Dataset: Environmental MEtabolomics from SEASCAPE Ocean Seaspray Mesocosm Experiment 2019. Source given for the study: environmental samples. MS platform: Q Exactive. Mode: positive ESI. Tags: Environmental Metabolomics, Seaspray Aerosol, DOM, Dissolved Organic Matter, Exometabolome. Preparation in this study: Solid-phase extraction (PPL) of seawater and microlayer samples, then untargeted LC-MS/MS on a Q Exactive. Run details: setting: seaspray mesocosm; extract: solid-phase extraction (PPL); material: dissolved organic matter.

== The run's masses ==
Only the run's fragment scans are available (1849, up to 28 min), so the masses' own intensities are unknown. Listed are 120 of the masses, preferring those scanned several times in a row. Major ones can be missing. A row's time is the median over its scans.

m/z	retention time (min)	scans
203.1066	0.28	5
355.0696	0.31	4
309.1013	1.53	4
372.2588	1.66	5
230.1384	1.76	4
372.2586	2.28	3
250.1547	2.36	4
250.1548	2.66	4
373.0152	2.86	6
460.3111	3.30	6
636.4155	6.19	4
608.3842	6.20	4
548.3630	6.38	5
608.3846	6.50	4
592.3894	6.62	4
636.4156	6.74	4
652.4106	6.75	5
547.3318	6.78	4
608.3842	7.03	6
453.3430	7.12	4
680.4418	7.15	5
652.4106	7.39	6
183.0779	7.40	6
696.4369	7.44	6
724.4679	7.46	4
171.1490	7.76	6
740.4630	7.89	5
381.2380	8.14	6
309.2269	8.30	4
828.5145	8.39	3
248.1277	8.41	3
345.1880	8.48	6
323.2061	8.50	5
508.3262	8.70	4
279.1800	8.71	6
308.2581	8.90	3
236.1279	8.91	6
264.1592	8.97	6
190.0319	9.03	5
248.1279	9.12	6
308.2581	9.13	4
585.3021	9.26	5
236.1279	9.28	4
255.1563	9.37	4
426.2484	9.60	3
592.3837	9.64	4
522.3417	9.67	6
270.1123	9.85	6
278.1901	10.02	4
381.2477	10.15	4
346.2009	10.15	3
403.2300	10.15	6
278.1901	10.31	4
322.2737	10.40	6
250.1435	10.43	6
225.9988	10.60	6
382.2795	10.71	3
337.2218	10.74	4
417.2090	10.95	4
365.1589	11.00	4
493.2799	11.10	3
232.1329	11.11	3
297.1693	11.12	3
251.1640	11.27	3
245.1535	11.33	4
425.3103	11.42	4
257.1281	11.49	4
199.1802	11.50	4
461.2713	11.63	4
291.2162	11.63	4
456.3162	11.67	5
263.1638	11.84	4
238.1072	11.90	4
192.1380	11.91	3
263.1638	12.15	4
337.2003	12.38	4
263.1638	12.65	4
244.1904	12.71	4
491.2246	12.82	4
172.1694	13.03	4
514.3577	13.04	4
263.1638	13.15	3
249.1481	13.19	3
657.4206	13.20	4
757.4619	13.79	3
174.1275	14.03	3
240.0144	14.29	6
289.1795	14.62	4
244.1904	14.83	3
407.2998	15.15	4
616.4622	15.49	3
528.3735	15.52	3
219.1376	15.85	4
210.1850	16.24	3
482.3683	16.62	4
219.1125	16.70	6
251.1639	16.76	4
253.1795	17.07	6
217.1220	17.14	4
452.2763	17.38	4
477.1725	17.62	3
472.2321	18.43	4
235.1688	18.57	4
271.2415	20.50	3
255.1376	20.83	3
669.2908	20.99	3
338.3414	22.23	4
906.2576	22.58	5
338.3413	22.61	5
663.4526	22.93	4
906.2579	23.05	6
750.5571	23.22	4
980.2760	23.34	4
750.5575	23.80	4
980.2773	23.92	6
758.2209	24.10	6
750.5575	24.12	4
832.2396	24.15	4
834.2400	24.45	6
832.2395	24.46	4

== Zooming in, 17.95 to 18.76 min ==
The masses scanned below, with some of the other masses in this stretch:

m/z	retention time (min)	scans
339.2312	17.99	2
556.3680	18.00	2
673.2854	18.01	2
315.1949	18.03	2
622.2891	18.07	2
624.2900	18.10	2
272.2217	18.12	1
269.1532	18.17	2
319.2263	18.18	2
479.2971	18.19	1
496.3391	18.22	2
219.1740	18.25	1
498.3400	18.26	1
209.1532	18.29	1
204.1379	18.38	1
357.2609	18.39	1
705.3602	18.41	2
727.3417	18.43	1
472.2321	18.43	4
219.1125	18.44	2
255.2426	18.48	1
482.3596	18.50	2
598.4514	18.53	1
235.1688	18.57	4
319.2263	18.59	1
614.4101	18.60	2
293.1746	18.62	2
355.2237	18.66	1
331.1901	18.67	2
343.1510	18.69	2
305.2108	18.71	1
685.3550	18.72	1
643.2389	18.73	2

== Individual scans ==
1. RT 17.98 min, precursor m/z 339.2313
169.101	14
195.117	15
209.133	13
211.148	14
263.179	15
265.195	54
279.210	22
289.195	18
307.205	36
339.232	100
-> Composition C23H31O2+; not identified further. (p = 0.99).
Peaks: m/z 339.232 C23H31O2+ (precursor) | m/z 307.205 C22H27O+ loss of CH4O | m/z 289.195 C22H25+ | m/z 279.210 C21H27+ loss of C2H4O2 | m/z 265.195 C20H25+ loss of C3H6O2 | m/z 263.179 C20H23+ loss of C3H8O2 | m/z 211.148 C16H19+ | m/z 209.133 C16H17+ | m/z 195.117 C15H15+ | m/z 169.101 C13H13+

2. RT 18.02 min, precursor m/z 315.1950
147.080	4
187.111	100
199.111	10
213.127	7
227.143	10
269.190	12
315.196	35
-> [M+H]+, C20H26O3, CC(C)c1ccc2c(c1)C(=O)CC1C(C)(C(=O)O)CCCC21C, 1,4a-dimethyl-9-oxo-7-propan-2-yl-3,4,10,10a-tetrahydro-2H-phenanthrene-1-carboxylic acid [level 2] No standard was run, so an isomer is possible.
Peaks: m/z 315.196 C20H27O3+ (precursor) | m/z 269.190 C19H25O+ loss of CH2O2 | m/z 227.143 C16H19O+ loss of C4H8O2 | m/z 213.127 C15H17O+ | m/z 199.111 C14H15O+ | m/z 187.111 C13H15O+ | m/z 147.080 C10H11O+

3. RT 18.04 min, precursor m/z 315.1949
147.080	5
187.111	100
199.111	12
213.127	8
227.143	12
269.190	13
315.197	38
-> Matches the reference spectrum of 1,4a-dimethyl-9-oxo-7-propan-2-yl-3,4,10,10a-tetrahydro-2H-phenanthrene-1-carboxylic acid. Formula C20H26O3, ion [M+H]+, structure CC(C)c1ccc2c(c1)C(=O)CC1C(C)(C(=O)O)CCCC21C.
Peaks: m/z 315.197 C20H27O3+ (precursor) | m/z 269.190 C19H25O+ loss of CH2O2 | m/z 227.143 C16H19O+ loss of C4H8O2 | m/z 213.127 C15H17O+ | m/z 199.111 C14H15O+ | m/z 187.111 C13H15O+ | m/z 147.080 C10H11O+

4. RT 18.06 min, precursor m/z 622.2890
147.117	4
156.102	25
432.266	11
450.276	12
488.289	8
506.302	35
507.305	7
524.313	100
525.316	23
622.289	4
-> Losses from the precursor: H3PO4 to 524.313. Low-mass fragments fit 156.102 C8H14NO2+.

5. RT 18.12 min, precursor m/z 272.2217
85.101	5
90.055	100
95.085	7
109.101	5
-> Likely 2-(dodecanoylamino)propanoic acid, CCCCCCCCCCCC(=O)NC(C)C(=O)O or a close isomer (C15H29NO3, [M+H]+). (p = 0.83).
Structure candidates for C15H29NO3 [M+H]+, most likely first: 2-(dodecanoylamino)propanoic acid, CCCCCCCCCCCC(=O)NC(C)C(=O)O 27% | N-Dodecanoyl-N-methylglycine, CCCCCCCCCCCC(=O)N(C)CC(=O)O 17% | other 56%
Peaks: m/z 109.101 C8H13+ | m/z 95.085 C7H11+ | m/z 90.055 C3H8NO2+ | m/z 85.101 C6H13+

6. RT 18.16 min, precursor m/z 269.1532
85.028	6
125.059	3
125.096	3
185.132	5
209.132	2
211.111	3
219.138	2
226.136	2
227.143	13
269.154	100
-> Composition C18H21O2+; not identified further. (p = 0.99).
Peaks: m/z 269.154 C18H21O2+ (precursor) | m/z 227.143 C16H19O+ loss of C2H2O | m/z 226.136 C16H18O+• | m/z 219.138 C14H19O2+ loss of C4H2 | m/z 211.111 C15H15O+ loss of C3H6O | m/z 209.132 C16H17+ loss of C2H4O2 | m/z 185.132 C14H17+ loss of C4H4O2 | m/z 125.096 C8H13O+ | m/z 125.059 C7H9O2+ | m/z 85.028 C4H5O2+

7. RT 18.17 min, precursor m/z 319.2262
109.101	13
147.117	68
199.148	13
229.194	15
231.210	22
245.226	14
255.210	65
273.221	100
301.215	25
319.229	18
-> C20H31O3+; most likely C20H30O3 as [M+H]+. No structure assigned. (p = 0.74).
Structure candidates for C20H30O3 [M+H]+, most likely first: Isosteviol, CC12CCC3C(CCC4C(C)(C(=O)O)CCCC34C)(CC1=O)C2 19% | CC12CCC3C(CCC4C(C)(C(=O)O)CCCC43C)(C1)C(=O)C2 8% | Steviol, C=C1CC23CCC4C(C)(C(=O)O)CCCC4(C)C2CCC1(O)C3 5% | other 68%
Peaks: m/z 319.229 C20H31O3+ (precursor) | m/z 301.215 C20H29O2+ loss of H2O | m/z 273.221 C19H29O+ loss of CH2O2 | m/z 255.210 C19H27+ loss of CH2O2 + H2O | m/z 245.226 C18H29+ loss of C2H2O3 | m/z 231.210 C17H27+ loss of C3H4O3 | m/z 229.194 C17H25+ loss of C3H6O3 | m/z 199.148 C15H19+ | m/z 147.117 C11H15+ | m/z 109.101 C8H13+

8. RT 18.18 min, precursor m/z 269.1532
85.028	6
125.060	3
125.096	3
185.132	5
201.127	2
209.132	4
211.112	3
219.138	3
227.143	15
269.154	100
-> Composition C18H21O2+; not identified further. (p = 0.99).
Peaks: m/z 269.154 C18H21O2+ (precursor) | m/z 227.143 C16H19O+ loss of C2H2O | m/z 219.138 C14H19O2+ loss of C4H2 | m/z 211.112 C15H15O+ loss of C3H6O | m/z 209.132 C16H17+ loss of C2H4O2 | m/z 201.127 C14H17O+ loss of C4H4O | m/z 185.132 C14H17+ loss of C4H4O2 | m/z 125.096 C8H13O+ | m/z 125.060 C7H9O2+ | m/z 85.028 C4H5O2+

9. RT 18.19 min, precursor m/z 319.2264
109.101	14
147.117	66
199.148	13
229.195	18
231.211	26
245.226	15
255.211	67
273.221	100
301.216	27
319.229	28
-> C20H31O3+; most likely C20H30O3 as [M+H]+. No structure assigned. (p = 0.74).
Structure candidates for C20H30O3 [M+H]+, most likely first: Isosteviol, CC12CCC3C(CCC4C(C)(C(=O)O)CCCC34C)(CC1=O)C2 19% | CC12CCC3C(CCC4C(C)(C(=O)O)CCCC43C)(C1)C(=O)C2 8% | Steviol, C=C1CC23CCC4C(C)(C(=O)O)CCCC4(C)C2CCC1(O)C3 5% | other 68%
Peaks: m/z 319.229 C20H31O3+ (precursor) | m/z 301.216 C20H29O2+ loss of H2O | m/z 273.221 C19H29O+ loss of CH2O2 | m/z 255.211 C19H27+ loss of CH2O2 + H2O | m/z 245.226 C18H29+ loss of C2H2O3 | m/z 231.211 C17H27+ loss of C3H4O3 | m/z 229.195 C17H25+ loss of C3H6O3 | m/z 199.148 C15H19+ | m/z 147.117 C11H15+ | m/z 109.101 C8H13+

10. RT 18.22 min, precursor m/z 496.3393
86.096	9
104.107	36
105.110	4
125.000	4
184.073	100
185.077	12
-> Fragments are those of a lysophosphatidylcholine. Mass fits LPC 16:0, C24H50NO7P, as [M+H]+.
Peaks: m/z 184.073 C5H15NO4P+ | m/z 125.000 C2H6O4P+ | m/z 104.107 C5H14NO+ | m/z 86.096 C5H12N+

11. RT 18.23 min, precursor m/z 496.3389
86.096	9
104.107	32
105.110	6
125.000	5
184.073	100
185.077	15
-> LPC 16:0, C24H50NO7P, [M+H]+; lysophosphatidylcholine by its class-specific fragments. Branching and the place of the chain on the backbone are not determined.
Peaks: m/z 184.073 C5H15NO4P+ | m/z 125.000 C2H6O4P+ | m/z 104.107 C5H14NO+ | m/z 86.096 C5H12N+

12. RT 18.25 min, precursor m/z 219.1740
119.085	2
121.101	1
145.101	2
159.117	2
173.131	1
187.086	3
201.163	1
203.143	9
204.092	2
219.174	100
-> Composition C15H23O+; not identified further. (p = 0.99).
Peaks: m/z 219.174 C15H23O+ (precursor) | m/z 203.143 C14H19O+ loss of CH4 | m/z 201.163 C15H21+ loss of H2O | m/z 173.131 C13H17+ loss of C2H6O | m/z 159.117 C12H15+ loss of C3H8O | m/z 145.101 C11H13+ loss of C4H10O | m/z 121.101 C9H13+ loss of C6H10O | m/z 119.085 C9H11+

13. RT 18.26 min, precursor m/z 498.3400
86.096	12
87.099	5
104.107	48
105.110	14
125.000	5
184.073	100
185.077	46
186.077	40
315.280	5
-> Low-mass fragments fit 104.107 C5H14NO+, 86.096 C5H12N+. Possible markers: 104.107 (choline).

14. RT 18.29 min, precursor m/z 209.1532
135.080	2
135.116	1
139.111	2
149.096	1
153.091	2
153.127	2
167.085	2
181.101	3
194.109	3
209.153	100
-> Composition C13H21O2+; not identified further. (p = 0.99).
Peaks: m/z 209.153 C13H21O2+ (precursor) | m/z 153.127 C10H17O+ loss of C3H4O | m/z 153.091 C9H13O2+ loss of C4H8 | m/z 149.096 C10H13O+ loss of C3H8O | m/z 139.111 C9H15O+ loss of C4H6O | m/z 135.116 C10H15+ loss of C3H6O2 | m/z 135.080 C9H11O+ loss of C4H10O

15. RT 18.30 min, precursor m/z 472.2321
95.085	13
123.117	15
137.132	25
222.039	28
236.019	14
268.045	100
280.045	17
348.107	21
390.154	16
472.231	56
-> C26H34NO7+; most likely C26H33NO7 as [M+H]+. No structure assigned. (p = 0.89).
Peaks: m/z 472.231 C26H34NO7+ (precursor) | m/z 390.154 C20H24NO7+ loss of C6H10 | m/z 348.107 C17H18NO7+ | m/z 280.045 C12H10NO7+ | m/z 268.045 C11H10NO7+ | m/z 236.019 C10H6NO6+ | m/z 222.039 C10H8NO5+ | m/z 137.132 C10H17+ | m/z 123.117 C9H15+ | m/z 95.085 C7H11+

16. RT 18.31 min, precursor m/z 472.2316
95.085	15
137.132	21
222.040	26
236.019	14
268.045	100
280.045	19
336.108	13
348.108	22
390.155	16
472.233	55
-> C26H34NO7+; most likely C26H33NO7 as [M+H]+. No structure assigned. (p = 0.89).
Peaks: m/z 472.233 C26H34NO7+ (precursor) | m/z 390.155 C20H24NO7+ loss of C6H10 | m/z 348.108 C17H18NO7+ | m/z 336.108 C16H18NO7+ | m/z 280.045 C12H10NO7+ | m/z 268.045 C11H10NO7+ | m/z 236.019 C10H6NO6+ | m/z 222.040 C10H8NO5+ | m/z 137.132 C10H17+ | m/z 95.085 C7H11+

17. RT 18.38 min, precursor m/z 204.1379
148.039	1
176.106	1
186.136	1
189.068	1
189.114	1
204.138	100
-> Best ion formula, uncertain: C13H18NO+. This scan alone may not settle the call.

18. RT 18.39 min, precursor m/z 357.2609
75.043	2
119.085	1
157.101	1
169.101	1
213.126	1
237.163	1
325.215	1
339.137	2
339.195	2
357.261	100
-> Composition C18H38NaO5+; not identified further. Another ion of the same compound would help confirm this.

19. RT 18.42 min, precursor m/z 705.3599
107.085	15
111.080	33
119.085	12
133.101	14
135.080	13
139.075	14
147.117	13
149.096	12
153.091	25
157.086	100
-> Low-mass fragments fit 157.086 C8H13O3+, 153.091 C9H13O2+, 149.096 C10H13O+, 147.117 C11H15+, 135.080 C9H11O+, 133.101 C10H13+, 119.085 C9H11+, 111.080 C7H11O+, 107.085 C8H11+. Formula candidates: C34H58O13P+ 0.28; C39H54NaO10+ 0.21.

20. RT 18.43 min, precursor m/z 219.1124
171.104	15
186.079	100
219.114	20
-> Composition C12H15N2O2+; not identified further. (p = 0.97).
Structure candidates for C12H14N2O2 [M+H]+, most likely first: 2,2,4-trimethyl-8-nitro-1H-quinoline, CC1=CC(C)(C)Nc2c1cccc2[N+](=O)[O-] 14% | other 86%
Peaks: m/z 219.114 C12H15N2O2+ (precursor) | m/z 186.079 C11H10N2O+•

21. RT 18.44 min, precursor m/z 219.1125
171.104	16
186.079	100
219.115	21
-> Composition C12H15N2O2+; not identified further. (p = 0.97).
Structure candidates for C12H14N2O2 [M+H]+, most likely first: 2,2,4-trimethyl-8-nitro-1H-quinoline, CC1=CC(C)(C)Nc2c1cccc2[N+](=O)[O-] 14% | other 86%
Peaks: m/z 219.115 C12H15N2O2+ (precursor) | m/z 186.079 C11H10N2O+•

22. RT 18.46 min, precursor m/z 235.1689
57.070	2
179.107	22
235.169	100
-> C15H23O2+; most likely C15H22O2 as [M+H]+. No structure assigned. (p = 0.91).
Structure candidates for C15H22O2 [M+H]+, most likely first: butyl 4-tert-butylbenzoate, CCCCOC(=O)c1ccc(C(C)(C)C)cc1 14% | CCc1ccc(C(=O)OC(CC)C(C)C)cc1 7% | other 79%
Peaks: m/z 235.169 C15H23O2+ (precursor) | m/z 179.107 C11H15O2+ loss of C4H8 | m/z 57.070 C4H9+

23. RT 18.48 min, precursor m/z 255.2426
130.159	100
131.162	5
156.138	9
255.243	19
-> C15H31N2O+; most likely C15H30N2O as [M+H]+. No structure assigned. (p = 0.99). Class: Organic carbonic acids and derivatives.
Structure candidates for C15H30N2O [M+H]+, most likely first: 1,1-dibutyl-3-cyclohexylurea, CCCCN(CCCC)C(=O)NC1CCCCC1 32% | 3-cyclohexyl-1,1-bis(2-methylpropyl)urea, CC(C)CN(CC(C)C)C(=O)NC1CCCCC1 17% | other 51%
Peaks: m/z 255.243 C15H31N2O+ (precursor) | m/z 156.138 C9H18NO+ loss of C6H13N | m/z 130.159 C8H20N+

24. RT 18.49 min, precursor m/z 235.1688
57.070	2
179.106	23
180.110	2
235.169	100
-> C15H22O2, seen as [M+H]+; assigned to 3,5-Ditert-butyl-4-hydroxybenzaldehyde, CC(C)(C)c1cc(C=O)cc(C(C)(C)C)c1O. (p = 0.91).
Structure candidates for C15H22O2 [M+H]+, most likely first: 3,5-Ditert-butyl-4-hydroxybenzaldehyde, CC(C)(C)c1cc(C=O)cc(C(C)(C)C)c1O 91% | 3,5-Di-tert-butylsalicylaldehyde, CC(C)(C)c1cc(C=O)c(O)c(C(C)(C)C)c1 5% | other 4%
Peaks: m/z 235.169 C15H23O2+ (precursor) | m/z 179.106 C11H15O2+ (piece *c1cc(C=O)cc(C(C)(C)C)c1O) | m/z 57.070 C4H9+ (piece *C(C)(C)C)

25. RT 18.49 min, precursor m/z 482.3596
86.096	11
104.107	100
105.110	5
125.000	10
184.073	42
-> Lipid LPC O-16:0 (C24H52NO6P, [M+H]+), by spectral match.
Peaks: m/z 184.073 C5H15NO4P+ | m/z 125.000 C2H6O4P+ | m/z 104.107 C5H14NO+ | m/z 86.096 C5H12N+

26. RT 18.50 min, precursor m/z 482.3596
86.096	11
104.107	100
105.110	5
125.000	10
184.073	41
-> Lipid LPC O-16:0 (C24H52NO6P, [M+H]+), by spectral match. Branching and the place of the chain on the backbone are not determined.
Peaks: m/z 184.073 C5H15NO4P+ | m/z 125.000 C2H6O4P+ | m/z 104.107 C5H14NO+ | m/z 86.096 C5H12N+

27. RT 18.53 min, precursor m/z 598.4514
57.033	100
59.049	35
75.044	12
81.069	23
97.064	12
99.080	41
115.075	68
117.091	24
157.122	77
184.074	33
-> Low-mass fragments fit 157.122 C9H17O2+, 117.091 C6H13O2+, 115.075 C6H11O2+, 99.080 C6H11O+, 97.064 C6H9O+, 81.069 C6H9+, 75.044 C3H7O2+, 59.049 C3H7O+, 57.033 C3H5O+.

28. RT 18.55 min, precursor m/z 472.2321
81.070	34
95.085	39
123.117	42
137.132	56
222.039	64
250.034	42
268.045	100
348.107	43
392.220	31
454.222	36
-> C26H34NO7+; most likely C26H33NO7 as [M+H]+. No structure assigned. (p = 0.95).
Peaks: m/z 454.222 C26H32NO6+ loss of H2O | m/z 392.220 C25H30NO3+ loss of CH4O4 | m/z 348.107 C17H18NO7+ | m/z 268.045 C11H10NO7+ | m/z 250.034 C11H8NO6+ | m/z 222.039 C10H8NO5+ | m/z 137.132 C10H17+ | m/z 123.117 C9H15+ | m/z 95.085 C7H11+ | m/z 81.070 C6H9+

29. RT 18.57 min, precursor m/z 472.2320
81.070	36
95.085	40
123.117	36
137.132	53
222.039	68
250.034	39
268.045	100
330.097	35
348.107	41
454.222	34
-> Composition C26H34NO7+; not identified further. (p = 0.96).
Peaks: m/z 454.222 C26H32NO6+ loss of H2O | m/z 348.107 C17H18NO7+ | m/z 330.097 C17H16NO6+ | m/z 268.045 C11H10NO7+ | m/z 250.034 C11H8NO6+ | m/z 222.039 C10H8NO5+ | m/z 137.132 C10H17+ | m/z 123.117 C9H15+ | m/z 95.085 C7H11+ | m/z 81.070 C6H9+

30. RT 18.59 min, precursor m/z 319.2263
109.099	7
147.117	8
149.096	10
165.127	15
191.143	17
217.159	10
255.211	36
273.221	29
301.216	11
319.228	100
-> Level 3: related to the [M+H-H2O]+ ion of 7-hydroxy-1,4a-dimethyl-9-oxo-7-propan-2-yl-2,3,4,4b,5,6,10,10a-octahydrophenanthrene-1-carboxylic acid, CC(C)C1(O)C=C2C(=O)CC3C(C)(C(=O)O)CCCC3(C)C2CC1, with +H2 (+2.0157 Da). That gives C20H31O3+. Suggests two more hydrogens (a reduced form). The formula is firmer than the structure.
Peaks: m/z 319.228 C20H31O3+ (precursor) | m/z 301.216 C20H29O2+ loss of H2O | m/z 273.221 C19H29O+ loss of CH2O2 | m/z 255.211 C19H27+ loss of CH2O2 + H2O | m/z 217.159 C15H21O+ | m/z 191.143 C13H19O+ | m/z 165.127 C11H17O+ | m/z 149.096 C10H13O+ | m/z 147.117 C11H15+

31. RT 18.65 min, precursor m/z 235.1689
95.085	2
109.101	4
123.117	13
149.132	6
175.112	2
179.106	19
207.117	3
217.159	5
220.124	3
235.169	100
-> C15H23O2+; most likely C15H22O2 as [M+H]+. No structure assigned. (p = 0.98).
Structure candidates for C15H22O2 [M+H]+, most likely first: Valerenic acid, CC(=CC1CCC(C)C2CCC(C)=C12)C(=O)O 46% | other 54%
Peaks: m/z 235.169 C15H23O2+ (precursor) | m/z 217.159 C15H21O+ loss of H2O | m/z 179.106 C11H15O2+ loss of C4H8 | m/z 175.112 C12H15O+ loss of C3H8O | m/z 149.132 C11H17+ loss of C4H6O2 | m/z 123.117 C9H15+ | m/z 109.101 C8H13+ | m/z 95.085 C7H11+

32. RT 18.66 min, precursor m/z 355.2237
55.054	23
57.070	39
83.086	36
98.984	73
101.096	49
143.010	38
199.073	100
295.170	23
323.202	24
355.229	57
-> C16H36O6P+; most likely C16H35O6P as [M+H]+. No structure assigned. (p = 0.91).
Structure candidates for C16H35O6P [M+H]+, most likely first: CCCCOCCOP(=O)(OCCCC)OCCOCCCC (in silico) 18% | other 82%
Peaks: m/z 199.073 C6H16O5P+ | m/z 143.010 C2H8O5P+ | m/z 101.096 C6H13O+ | m/z 98.984 H4O4P+ | m/z 83.086 C6H11+ | m/z 57.070 C4H9+ | m/z 55.054 C4H7+

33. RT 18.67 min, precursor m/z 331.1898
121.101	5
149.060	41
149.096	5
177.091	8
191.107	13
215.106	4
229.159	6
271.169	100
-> C20H27O4+; most likely C20H26O4 as [M+H]+. No structure assigned. (p = 0.84).
Peaks: m/z 271.169 C18H23O2+ loss of C2H4O2 | m/z 229.159 C16H21O+ | m/z 215.106 C14H15O2+ | m/z 191.107 C12H15O2+ | m/z 177.091 C11H13O2+ | m/z 149.096 C10H13O+ | m/z 149.060 C9H9O2+ | m/z 121.101 C9H13+

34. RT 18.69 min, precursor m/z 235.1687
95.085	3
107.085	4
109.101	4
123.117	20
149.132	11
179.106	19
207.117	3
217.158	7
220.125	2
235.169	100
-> Composition C15H23O2+; not identified further. (p = 1.00).
Peaks: m/z 235.169 C15H23O2+ (precursor) | m/z 217.158 C15H21O+ loss of H2O | m/z 179.106 C11H15O2+ loss of C4H8 | m/z 149.132 C11H17+ loss of C4H6O2 | m/z 123.117 C9H15+ | m/z 109.101 C8H13+ | m/z 107.085 C8H11+ | m/z 95.085 C7H11+

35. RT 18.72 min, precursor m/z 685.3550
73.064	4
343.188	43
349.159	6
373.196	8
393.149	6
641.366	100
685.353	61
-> C36H54NaO11+; most likely C36H54O11 as [M+Na]+. No structure assigned. (p = 0.93).
Peaks: m/z 685.353 C36H54NaO11+ (precursor) | m/z 641.366 C35H54NaO9+ loss of CO2 | m/z 349.159 C26H21O+ | m/z 343.188 C19H28NaO4+ | m/z 73.064 C4H9O+

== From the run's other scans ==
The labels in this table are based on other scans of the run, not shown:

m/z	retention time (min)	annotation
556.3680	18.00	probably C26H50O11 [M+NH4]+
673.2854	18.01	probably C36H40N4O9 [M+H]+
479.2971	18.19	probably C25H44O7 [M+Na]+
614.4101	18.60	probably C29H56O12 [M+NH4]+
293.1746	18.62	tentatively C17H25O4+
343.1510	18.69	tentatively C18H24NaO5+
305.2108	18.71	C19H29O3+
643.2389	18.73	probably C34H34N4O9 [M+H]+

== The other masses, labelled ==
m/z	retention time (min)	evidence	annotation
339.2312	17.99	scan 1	C23H31O2+
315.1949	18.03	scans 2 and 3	putatively 1,4a-dimethyl-9-oxo-7-propan-2-yl-3,4,10,10a-tetrahydro-2H-phenanthrene-1-carboxylic acid, C20H26O3 [M+H]+
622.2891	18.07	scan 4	unassigned
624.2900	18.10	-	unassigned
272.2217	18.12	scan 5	likely 2-(dodecanoylamino)propanoic acid or an isomer, C15H29NO3 [M+H]+
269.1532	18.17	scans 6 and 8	C18H21O2+
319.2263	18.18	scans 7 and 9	probably C20H30O3 [M+H]+
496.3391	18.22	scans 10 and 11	LPC 16:0, C24H50NO7P [M+H]+
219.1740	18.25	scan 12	C15H23O+
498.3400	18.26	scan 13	unassigned
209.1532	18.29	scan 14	C13H21O2+
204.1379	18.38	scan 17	tentatively C13H18NO+
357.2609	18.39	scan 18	probably C18H38NaO5+
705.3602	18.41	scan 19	unassigned
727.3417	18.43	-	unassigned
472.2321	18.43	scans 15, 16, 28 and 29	probably C26H33NO7 [M+H]+
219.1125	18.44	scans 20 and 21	C12H15N2O2+
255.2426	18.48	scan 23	probably C15H30N2O [M+H]+
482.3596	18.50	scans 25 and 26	putatively LPC O-16:0, C24H52NO6P [M+H]+
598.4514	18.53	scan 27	unassigned
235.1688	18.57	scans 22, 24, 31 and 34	3,5-Ditert-butyl-4-hydroxybenzaldehyde, C15H22O2 [M+H]+, usually a lab contaminant
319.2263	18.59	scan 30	C20H31O3+
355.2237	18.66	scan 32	probably C16H35O6P [M+H]+
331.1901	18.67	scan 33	probably C20H26O4 [M+H]+
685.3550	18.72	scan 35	probably C36H54O11 [M+Na]+